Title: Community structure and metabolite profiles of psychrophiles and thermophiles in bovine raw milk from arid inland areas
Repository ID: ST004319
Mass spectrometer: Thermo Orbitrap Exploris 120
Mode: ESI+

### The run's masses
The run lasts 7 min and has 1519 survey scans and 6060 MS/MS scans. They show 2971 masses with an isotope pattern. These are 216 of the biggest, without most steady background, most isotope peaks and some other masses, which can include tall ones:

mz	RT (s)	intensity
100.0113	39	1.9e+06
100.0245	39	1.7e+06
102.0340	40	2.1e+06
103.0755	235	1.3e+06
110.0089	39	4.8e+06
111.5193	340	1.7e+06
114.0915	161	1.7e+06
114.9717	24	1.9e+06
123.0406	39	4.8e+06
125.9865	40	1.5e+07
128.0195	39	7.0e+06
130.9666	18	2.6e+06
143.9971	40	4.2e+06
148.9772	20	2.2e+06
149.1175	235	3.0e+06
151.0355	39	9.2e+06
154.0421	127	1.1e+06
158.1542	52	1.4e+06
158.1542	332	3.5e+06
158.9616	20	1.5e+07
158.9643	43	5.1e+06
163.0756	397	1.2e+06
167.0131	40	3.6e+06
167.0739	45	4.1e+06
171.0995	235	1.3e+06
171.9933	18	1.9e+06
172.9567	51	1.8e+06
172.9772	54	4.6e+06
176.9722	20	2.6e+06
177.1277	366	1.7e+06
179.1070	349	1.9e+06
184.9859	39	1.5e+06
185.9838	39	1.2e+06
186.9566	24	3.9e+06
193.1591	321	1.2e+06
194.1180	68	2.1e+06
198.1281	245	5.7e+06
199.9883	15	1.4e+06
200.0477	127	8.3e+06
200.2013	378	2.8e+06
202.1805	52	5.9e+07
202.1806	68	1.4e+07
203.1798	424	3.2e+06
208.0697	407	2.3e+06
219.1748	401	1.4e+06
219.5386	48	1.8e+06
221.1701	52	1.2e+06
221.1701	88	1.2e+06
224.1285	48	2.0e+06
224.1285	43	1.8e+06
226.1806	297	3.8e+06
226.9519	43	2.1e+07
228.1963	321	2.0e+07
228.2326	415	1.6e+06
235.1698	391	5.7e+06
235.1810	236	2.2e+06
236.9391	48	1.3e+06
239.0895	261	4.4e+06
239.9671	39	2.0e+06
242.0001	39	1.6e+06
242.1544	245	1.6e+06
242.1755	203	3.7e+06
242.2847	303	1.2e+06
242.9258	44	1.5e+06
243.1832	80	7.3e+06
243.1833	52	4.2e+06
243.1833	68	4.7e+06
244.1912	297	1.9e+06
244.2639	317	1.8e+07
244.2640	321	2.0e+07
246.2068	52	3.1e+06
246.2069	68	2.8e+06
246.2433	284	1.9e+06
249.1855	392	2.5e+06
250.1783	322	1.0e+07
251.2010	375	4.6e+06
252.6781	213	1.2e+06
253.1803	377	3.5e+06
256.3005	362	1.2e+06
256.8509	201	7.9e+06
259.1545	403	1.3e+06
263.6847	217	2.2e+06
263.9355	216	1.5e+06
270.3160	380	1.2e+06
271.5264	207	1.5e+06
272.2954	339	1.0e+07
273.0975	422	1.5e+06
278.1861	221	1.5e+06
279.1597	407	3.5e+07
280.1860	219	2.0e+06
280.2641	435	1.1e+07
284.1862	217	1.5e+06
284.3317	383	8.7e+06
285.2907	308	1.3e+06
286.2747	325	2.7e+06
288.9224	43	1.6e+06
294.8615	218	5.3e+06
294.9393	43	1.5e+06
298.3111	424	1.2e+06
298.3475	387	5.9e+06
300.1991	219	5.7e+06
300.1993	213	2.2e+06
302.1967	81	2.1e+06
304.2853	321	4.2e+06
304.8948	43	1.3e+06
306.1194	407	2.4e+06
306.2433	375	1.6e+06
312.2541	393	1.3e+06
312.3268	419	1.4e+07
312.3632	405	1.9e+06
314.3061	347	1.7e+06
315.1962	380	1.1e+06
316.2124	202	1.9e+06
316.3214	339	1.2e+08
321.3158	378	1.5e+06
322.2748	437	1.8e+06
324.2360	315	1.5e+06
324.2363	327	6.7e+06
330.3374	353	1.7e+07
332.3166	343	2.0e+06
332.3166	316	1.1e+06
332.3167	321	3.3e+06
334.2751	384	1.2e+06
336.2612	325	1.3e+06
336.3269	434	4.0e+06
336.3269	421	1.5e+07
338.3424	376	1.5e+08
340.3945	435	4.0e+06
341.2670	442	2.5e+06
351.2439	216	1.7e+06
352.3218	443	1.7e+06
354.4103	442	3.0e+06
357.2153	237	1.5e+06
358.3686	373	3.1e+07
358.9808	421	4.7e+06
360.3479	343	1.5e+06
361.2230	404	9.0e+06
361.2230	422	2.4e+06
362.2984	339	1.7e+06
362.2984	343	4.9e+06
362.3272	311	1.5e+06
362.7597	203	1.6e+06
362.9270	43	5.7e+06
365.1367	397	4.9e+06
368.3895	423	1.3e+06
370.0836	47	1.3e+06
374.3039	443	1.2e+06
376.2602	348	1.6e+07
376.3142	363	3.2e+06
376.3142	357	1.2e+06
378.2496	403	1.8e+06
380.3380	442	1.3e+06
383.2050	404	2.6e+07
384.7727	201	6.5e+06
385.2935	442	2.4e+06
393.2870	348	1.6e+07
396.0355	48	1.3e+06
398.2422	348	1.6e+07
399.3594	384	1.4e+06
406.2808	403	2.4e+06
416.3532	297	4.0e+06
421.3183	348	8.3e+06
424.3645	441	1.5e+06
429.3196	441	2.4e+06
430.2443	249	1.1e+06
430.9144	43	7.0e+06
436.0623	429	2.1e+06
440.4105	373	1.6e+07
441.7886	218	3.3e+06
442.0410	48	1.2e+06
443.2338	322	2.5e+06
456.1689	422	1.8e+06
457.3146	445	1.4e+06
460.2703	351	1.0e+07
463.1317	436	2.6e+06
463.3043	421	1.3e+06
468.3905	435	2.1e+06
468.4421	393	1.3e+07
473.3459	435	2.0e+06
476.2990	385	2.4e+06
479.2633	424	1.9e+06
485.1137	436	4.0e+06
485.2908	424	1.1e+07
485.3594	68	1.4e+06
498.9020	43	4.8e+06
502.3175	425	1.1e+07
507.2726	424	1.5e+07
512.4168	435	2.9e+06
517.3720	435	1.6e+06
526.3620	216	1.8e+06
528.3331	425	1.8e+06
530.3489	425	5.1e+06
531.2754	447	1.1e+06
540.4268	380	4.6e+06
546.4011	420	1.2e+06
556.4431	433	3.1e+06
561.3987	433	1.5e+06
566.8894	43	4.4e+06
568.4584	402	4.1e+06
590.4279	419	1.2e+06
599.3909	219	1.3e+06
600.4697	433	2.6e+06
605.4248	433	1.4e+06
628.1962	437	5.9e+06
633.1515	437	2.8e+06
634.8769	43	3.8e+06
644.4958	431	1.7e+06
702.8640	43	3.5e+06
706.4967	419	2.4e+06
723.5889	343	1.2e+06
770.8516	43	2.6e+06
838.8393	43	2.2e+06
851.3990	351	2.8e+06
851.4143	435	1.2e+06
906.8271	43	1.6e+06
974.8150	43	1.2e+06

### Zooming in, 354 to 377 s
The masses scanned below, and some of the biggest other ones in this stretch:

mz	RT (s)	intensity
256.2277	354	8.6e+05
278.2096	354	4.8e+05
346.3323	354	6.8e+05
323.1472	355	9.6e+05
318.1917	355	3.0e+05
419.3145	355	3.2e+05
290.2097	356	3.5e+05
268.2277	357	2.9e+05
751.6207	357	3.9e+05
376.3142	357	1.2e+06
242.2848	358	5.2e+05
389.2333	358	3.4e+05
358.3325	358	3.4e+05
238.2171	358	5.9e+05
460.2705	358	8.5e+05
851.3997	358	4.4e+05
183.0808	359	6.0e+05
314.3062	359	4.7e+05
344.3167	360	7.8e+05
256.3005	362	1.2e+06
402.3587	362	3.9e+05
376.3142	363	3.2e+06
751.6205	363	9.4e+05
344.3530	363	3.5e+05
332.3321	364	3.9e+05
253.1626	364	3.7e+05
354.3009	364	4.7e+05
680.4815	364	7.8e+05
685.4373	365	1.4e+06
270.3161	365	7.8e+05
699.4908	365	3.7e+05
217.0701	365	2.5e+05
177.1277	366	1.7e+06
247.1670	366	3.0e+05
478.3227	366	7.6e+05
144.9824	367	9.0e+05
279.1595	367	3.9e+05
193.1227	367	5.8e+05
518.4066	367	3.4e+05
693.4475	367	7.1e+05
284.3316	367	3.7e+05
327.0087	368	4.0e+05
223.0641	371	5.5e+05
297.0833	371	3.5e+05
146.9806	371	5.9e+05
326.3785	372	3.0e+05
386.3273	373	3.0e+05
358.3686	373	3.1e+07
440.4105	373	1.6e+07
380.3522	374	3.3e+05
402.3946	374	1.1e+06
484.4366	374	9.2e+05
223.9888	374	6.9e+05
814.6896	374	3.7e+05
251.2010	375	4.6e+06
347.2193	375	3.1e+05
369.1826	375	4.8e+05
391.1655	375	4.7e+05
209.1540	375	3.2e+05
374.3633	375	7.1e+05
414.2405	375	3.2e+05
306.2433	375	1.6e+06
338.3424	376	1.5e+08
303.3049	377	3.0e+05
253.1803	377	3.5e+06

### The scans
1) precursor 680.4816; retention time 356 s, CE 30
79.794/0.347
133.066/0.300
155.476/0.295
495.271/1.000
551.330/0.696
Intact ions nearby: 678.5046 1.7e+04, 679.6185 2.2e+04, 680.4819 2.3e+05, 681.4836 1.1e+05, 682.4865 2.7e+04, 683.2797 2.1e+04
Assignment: Best ion formula, uncertain: C42H67NO4P+. Much of the strong signal is not assigned to this ion.

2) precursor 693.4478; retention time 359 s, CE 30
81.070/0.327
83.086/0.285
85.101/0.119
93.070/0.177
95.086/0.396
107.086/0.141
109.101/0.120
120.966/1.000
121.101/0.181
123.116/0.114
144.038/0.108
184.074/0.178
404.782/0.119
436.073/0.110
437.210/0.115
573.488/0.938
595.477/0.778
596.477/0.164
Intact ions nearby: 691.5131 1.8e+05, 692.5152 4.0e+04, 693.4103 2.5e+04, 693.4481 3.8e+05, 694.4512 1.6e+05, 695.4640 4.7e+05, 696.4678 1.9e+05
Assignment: Ion formula C37H67NaO8P+; adduct and structure open.

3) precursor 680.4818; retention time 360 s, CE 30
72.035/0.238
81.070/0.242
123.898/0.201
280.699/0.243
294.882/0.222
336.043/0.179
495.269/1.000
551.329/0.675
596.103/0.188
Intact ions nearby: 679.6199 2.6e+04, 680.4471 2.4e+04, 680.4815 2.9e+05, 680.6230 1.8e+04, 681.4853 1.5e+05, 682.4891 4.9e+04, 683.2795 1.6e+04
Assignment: Best ion formula, uncertain: C42H67NO4P+. A better scan would help confirm this.

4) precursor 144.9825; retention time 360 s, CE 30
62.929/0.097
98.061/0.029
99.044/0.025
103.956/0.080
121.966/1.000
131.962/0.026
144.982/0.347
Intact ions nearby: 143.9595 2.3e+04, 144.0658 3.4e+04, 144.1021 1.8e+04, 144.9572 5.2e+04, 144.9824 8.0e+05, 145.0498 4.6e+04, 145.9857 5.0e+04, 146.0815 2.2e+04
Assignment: Likely inorganic or metal-containing ion.

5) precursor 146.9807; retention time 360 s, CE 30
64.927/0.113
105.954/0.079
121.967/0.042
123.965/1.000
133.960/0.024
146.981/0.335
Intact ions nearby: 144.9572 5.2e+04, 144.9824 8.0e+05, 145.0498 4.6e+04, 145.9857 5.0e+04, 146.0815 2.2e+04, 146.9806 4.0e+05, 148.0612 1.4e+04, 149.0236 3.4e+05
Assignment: Reads as magnesium adduct ion (MgC2H4N2O2Cl+).

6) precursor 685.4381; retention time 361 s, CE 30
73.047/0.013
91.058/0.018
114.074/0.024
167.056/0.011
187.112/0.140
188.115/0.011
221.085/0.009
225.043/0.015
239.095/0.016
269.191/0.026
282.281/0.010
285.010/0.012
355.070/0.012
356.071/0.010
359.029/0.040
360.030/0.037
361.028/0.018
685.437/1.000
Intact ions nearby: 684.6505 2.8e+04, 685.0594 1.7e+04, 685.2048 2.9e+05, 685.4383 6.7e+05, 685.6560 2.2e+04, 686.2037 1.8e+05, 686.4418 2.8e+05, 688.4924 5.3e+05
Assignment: Likely siloxane background ion.

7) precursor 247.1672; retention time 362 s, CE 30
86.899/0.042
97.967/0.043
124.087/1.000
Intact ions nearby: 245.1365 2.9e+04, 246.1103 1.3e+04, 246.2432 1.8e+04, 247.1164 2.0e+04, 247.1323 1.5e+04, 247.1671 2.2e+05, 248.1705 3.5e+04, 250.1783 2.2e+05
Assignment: Best ion formula, uncertain: C12H19N6+.

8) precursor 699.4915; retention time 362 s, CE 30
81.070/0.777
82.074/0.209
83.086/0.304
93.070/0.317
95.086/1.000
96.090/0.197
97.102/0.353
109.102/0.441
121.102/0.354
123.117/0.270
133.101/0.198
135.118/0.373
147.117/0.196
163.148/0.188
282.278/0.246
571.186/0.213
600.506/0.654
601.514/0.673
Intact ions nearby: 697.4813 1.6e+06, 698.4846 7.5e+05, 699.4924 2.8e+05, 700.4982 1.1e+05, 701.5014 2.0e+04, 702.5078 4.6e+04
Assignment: Losses from the precursor: H3PO4 to 601.514. Low-mass fragments fit 121.102 C9H13+, 109.102 C8H13+, 97.102 C7H13+, 95.086 C7H11+, 81.070 C6H9+.

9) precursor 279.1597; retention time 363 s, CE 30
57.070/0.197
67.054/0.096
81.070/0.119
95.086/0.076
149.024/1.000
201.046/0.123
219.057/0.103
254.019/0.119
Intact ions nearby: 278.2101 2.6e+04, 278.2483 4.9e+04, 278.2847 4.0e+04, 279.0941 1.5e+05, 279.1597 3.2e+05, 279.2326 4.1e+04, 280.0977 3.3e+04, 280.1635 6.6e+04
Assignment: Likely Dibutyl phthalate, CCCCOC(=O)c1ccccc1C(=O)OCCCC or a close isomer (C16H22O4, [M+H]+). Class: Benzene and substituted derivatives.

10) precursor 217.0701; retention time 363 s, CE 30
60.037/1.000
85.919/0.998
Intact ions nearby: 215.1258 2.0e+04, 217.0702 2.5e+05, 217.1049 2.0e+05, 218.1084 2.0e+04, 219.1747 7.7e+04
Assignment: Best ion formula, uncertain: C8H10N4NaO2+. Another ion of the same compound would help confirm this.

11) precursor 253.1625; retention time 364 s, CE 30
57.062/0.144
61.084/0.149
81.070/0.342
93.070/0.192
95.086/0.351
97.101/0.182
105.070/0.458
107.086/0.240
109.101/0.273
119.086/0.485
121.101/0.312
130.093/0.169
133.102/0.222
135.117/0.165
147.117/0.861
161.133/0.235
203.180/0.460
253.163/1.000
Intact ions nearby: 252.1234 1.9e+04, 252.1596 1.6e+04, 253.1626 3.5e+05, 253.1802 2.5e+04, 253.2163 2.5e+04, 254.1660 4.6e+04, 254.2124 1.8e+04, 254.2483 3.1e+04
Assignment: Fragments: 203.180 C15H23+, 147.117 C11H15+, 119.086 C9H11+, 105.070 C8H9+. Best ion formula, uncertain: C15H25OS+.

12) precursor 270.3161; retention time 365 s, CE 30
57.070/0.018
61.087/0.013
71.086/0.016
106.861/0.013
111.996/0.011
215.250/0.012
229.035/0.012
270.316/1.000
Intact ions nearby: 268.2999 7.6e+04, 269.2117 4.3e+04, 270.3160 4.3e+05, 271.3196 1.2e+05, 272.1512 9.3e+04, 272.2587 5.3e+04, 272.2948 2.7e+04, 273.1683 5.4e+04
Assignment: Assigned ions: 71.086 C5H11+, 57.070 C4H9+. Ion formula C18H40N+; adduct and structure open.

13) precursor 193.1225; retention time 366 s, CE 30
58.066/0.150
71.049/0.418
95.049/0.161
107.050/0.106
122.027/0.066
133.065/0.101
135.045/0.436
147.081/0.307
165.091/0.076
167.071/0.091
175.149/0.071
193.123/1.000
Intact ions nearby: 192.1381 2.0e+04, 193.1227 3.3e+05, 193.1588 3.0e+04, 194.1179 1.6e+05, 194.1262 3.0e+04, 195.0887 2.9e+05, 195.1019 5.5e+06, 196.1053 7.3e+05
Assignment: Likely formula C12H16O2 ([M+H]+, ion C12H17O2+).
Possible structures for C12H16O2 [M+H]+ (probability):
- 1-(4-ethoxyphenyl)-2-methylpropan-1-one, CCOc1ccc(C(=O)C(C)C)cc1: 16%
- 1-(4-ethoxyphenyl)butan-1-one, CCCC(=O)c1ccc(OCC)cc1: 10%
- not listed: 74%

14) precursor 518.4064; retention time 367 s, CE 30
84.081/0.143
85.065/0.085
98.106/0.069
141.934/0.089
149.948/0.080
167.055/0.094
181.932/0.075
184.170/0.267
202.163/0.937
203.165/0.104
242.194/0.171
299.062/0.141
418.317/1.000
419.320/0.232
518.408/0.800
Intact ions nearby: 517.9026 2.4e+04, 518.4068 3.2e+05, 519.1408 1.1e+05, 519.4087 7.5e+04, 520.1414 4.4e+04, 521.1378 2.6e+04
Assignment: Low-mass fragments fit 85.065 C5H9O+, 84.081 C5H10N+.

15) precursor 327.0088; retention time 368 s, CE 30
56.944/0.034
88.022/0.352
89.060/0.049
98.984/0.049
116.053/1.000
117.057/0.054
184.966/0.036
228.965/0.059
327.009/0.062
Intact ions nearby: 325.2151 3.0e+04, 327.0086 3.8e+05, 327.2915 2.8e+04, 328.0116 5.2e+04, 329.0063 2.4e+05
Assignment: Candidate ion formulas, none certain: C7H16KN2O6S2+ 0.10.

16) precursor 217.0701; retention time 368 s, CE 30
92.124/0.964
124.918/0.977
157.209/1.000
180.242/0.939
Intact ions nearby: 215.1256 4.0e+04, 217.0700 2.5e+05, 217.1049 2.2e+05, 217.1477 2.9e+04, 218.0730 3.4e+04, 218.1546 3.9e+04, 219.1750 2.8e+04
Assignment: Best ion formula, uncertain: C8H10N4NaO2+. Another ion of the same compound would help confirm this. The spectrum may be mixed.

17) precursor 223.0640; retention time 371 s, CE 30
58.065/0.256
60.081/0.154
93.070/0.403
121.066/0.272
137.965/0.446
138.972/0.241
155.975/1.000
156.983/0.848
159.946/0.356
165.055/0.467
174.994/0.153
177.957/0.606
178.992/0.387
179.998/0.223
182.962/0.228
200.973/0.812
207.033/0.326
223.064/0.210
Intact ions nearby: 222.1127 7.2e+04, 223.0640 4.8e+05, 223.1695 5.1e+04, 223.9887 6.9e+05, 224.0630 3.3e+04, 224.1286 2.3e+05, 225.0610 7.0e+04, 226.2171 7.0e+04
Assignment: Likely metal adduct ion.

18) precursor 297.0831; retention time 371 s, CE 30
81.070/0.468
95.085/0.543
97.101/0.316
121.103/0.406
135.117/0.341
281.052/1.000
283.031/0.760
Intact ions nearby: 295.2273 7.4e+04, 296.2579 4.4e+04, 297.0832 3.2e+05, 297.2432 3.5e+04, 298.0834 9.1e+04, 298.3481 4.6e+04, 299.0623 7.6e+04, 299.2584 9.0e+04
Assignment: Likely siloxane background ion.

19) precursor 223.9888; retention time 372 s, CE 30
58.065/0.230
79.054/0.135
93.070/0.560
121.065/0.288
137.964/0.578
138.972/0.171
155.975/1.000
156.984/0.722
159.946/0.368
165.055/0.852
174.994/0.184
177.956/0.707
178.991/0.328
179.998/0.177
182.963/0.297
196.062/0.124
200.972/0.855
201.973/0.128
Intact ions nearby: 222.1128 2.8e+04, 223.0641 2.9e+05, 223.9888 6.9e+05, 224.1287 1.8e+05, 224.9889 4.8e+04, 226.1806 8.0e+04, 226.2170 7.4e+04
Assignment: Likely inorganic or metal-containing ion. A better scan would help confirm this.

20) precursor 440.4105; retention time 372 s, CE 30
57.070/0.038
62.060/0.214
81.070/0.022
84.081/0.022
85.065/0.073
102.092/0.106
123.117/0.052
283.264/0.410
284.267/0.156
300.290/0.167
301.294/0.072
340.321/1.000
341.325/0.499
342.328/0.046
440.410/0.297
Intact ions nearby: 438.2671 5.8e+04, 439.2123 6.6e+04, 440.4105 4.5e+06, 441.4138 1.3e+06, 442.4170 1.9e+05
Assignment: Likely formula C27H53NO3 ([M+H]+, ion C27H54NO3+).
Possible structures for C27H53NO3 [M+H]+ (probability):
- CCCCCCCCCCCCCCCC(=O)OCCN1C(C)(C)CC(O)CC1(C)C (in silico): 20%
- not listed: 80%

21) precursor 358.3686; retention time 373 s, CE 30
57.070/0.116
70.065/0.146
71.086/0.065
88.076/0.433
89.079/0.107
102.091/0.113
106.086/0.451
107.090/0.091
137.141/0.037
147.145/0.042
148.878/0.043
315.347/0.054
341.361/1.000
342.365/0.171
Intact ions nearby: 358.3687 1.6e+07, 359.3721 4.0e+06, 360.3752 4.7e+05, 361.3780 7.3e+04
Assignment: Peaks explained: 71.086 C5H11+, 57.070 C4H9+. Ion formula C22H48NO2+; adduct and structure open. Much of the strong signal is not assigned to this ion.

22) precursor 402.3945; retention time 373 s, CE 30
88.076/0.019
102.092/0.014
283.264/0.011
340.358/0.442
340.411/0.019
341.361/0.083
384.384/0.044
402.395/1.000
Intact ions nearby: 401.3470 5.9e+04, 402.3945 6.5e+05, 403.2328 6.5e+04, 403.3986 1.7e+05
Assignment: Assigned ions: 384.384 C24H50NO2+, 340.358 C22H46NO+, 88.076 C4H10NO+. Tentatively 2-[2-(2-hydroxyethoxy)ethyl-octadecylamino]ethanol, CCCCCCCCCCCCCCCCCCN(CCO)CCOCCO or a related isomer (C24H51NO3, [M+H]+). Class: Organonitrogen compounds.

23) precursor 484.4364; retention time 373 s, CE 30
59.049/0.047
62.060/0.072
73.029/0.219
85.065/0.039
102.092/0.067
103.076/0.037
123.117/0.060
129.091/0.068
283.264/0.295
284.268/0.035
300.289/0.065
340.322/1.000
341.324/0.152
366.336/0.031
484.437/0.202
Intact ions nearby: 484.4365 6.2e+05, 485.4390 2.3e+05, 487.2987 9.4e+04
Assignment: Assigned product ions: 340.322 C21H42NO2+, 283.264 C18H35O2+. Best ion formula, uncertain: C29H58NO4+.

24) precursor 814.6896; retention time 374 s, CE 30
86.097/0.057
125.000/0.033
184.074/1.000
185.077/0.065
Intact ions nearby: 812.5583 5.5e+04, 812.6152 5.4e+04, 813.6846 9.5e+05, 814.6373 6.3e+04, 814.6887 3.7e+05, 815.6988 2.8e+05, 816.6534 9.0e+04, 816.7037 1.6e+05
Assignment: Lipid SM 42:2;O2 (C47H93N2O6P, [M+H]+); chains and positions are not fixed. What was isolated is the M+1 isotope of that ion.

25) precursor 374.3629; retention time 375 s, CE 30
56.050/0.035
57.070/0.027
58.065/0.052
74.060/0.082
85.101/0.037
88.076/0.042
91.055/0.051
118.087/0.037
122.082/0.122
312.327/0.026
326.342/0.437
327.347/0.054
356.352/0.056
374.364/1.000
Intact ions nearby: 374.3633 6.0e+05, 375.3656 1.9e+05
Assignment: Tentatively N,N-bis(2-hydroxyethyl)octadecan-1-amine oxide, CCCCCCCCCCCCCCCCCC[N+]([O-])(CCO)CCO or a related isomer (C22H47NO3, [M+H]+). Class: Organonitrogen compounds.

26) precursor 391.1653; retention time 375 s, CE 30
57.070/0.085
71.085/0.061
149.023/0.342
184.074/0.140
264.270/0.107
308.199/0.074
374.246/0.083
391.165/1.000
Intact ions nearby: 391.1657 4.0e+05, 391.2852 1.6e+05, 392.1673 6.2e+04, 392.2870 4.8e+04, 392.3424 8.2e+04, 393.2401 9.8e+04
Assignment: Low-mass fragments fit 71.085 C5H11+, 57.070 C4H9+.

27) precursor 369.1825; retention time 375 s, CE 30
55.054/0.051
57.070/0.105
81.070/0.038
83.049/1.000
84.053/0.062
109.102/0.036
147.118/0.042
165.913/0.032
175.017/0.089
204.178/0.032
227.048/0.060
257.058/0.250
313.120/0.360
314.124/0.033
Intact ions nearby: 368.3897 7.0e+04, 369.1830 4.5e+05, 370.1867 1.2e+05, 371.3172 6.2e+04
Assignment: Fragments: 313.120 C15H22O5P+, 257.058 C11H14O5P+, 83.049 C5H7O+, 57.070 C4H9+. Best ion formula, uncertain: C19H30O5P+.
Possible structures for C19H29O5P [M+H]+ (probability):
- CC(C)(C)c1ccc(OP2(=O)OCC3(COC3)CO2)c(C(C)(C)C)c1 (in silico): 14%
- not listed: 86%

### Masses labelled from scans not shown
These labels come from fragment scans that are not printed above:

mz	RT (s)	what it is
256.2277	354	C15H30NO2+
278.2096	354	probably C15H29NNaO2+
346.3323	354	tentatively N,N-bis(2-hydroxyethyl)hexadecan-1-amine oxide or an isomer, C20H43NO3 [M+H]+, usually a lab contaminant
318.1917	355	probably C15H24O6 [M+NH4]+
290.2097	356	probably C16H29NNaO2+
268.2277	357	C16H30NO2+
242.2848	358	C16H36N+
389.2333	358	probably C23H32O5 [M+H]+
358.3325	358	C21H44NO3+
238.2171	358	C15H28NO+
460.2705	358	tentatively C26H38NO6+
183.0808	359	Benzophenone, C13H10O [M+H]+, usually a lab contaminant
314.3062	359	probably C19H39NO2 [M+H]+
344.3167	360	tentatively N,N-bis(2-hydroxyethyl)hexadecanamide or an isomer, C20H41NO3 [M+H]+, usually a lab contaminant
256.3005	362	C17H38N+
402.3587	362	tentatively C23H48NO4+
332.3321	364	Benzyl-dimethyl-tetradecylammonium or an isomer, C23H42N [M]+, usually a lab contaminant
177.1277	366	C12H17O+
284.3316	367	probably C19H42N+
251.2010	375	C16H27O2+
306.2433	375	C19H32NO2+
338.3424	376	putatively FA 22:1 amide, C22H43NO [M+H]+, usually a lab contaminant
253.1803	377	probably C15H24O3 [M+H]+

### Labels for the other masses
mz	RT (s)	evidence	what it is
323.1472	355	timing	probably [M+Na]+ of the molecule that gives 318.1917 (C15H24O6)
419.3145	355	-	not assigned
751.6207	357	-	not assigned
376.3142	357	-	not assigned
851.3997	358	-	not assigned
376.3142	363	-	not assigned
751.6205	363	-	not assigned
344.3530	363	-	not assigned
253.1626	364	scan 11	tentatively C15H25OS+
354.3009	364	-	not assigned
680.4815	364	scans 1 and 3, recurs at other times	tentatively C42H67NO4P+ (the spectrum may be mixed) (perhaps background, or a peak's tail)
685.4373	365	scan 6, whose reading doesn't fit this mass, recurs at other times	not assigned (perhaps background, or a peak's tail)
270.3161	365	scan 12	probably C18H40N+
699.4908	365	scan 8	not assigned
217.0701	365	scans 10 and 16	tentatively C8H10N4NaO2+
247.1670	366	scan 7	tentatively C12H19N6+
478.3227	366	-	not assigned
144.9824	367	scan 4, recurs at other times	probably an inorganic or metal-containing ion (perhaps background, or a peak's tail)
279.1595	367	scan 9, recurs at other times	likely Dibutyl phthalate or an isomer, C16H22O4 [M+H]+, usually a lab contaminant (perhaps background, or a peak's tail)
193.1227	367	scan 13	probably C12H16O2 [M+H]+
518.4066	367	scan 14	not assigned
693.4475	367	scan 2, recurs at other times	probably C37H67NaO8P+ (perhaps background, or a peak's tail)
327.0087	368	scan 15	not assigned
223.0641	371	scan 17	probably a metal adduct ion
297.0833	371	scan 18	probably a siloxane background ion
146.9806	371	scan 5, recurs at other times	probably a magnesium adduct ion (perhaps background, or a peak's tail)
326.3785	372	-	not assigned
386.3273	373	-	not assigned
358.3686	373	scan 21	probably C22H48NO2+ (the spectrum may be mixed)
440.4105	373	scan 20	probably C27H53NO3 [M+H]+
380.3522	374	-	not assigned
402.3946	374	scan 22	tentatively 2-[2-(2-hydroxyethoxy)ethyl-octadecylamino]ethanol or an isomer, C24H51NO3 [M+H]+, usually a lab contaminant
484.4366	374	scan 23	tentatively C29H58NO4+
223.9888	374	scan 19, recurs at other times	probably an inorganic or metal-containing ion (perhaps background, or a peak's tail)
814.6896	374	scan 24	perhaps an isotope peak of C47H94N2O6P+
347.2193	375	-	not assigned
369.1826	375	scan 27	tentatively C19H30O5P+
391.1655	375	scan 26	not assigned
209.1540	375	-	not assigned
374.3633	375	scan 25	tentatively N,N-bis(2-hydroxyethyl)octadecan-1-amine oxide or an isomer, C22H47NO3 [M+H]+, usually a lab contaminant
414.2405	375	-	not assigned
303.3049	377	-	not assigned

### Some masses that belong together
- At 355 s, 2 masses probably come from one molecule, C15H24O6: 318.1917 [M+NH4]+ and 323.1472 [M+Na]+.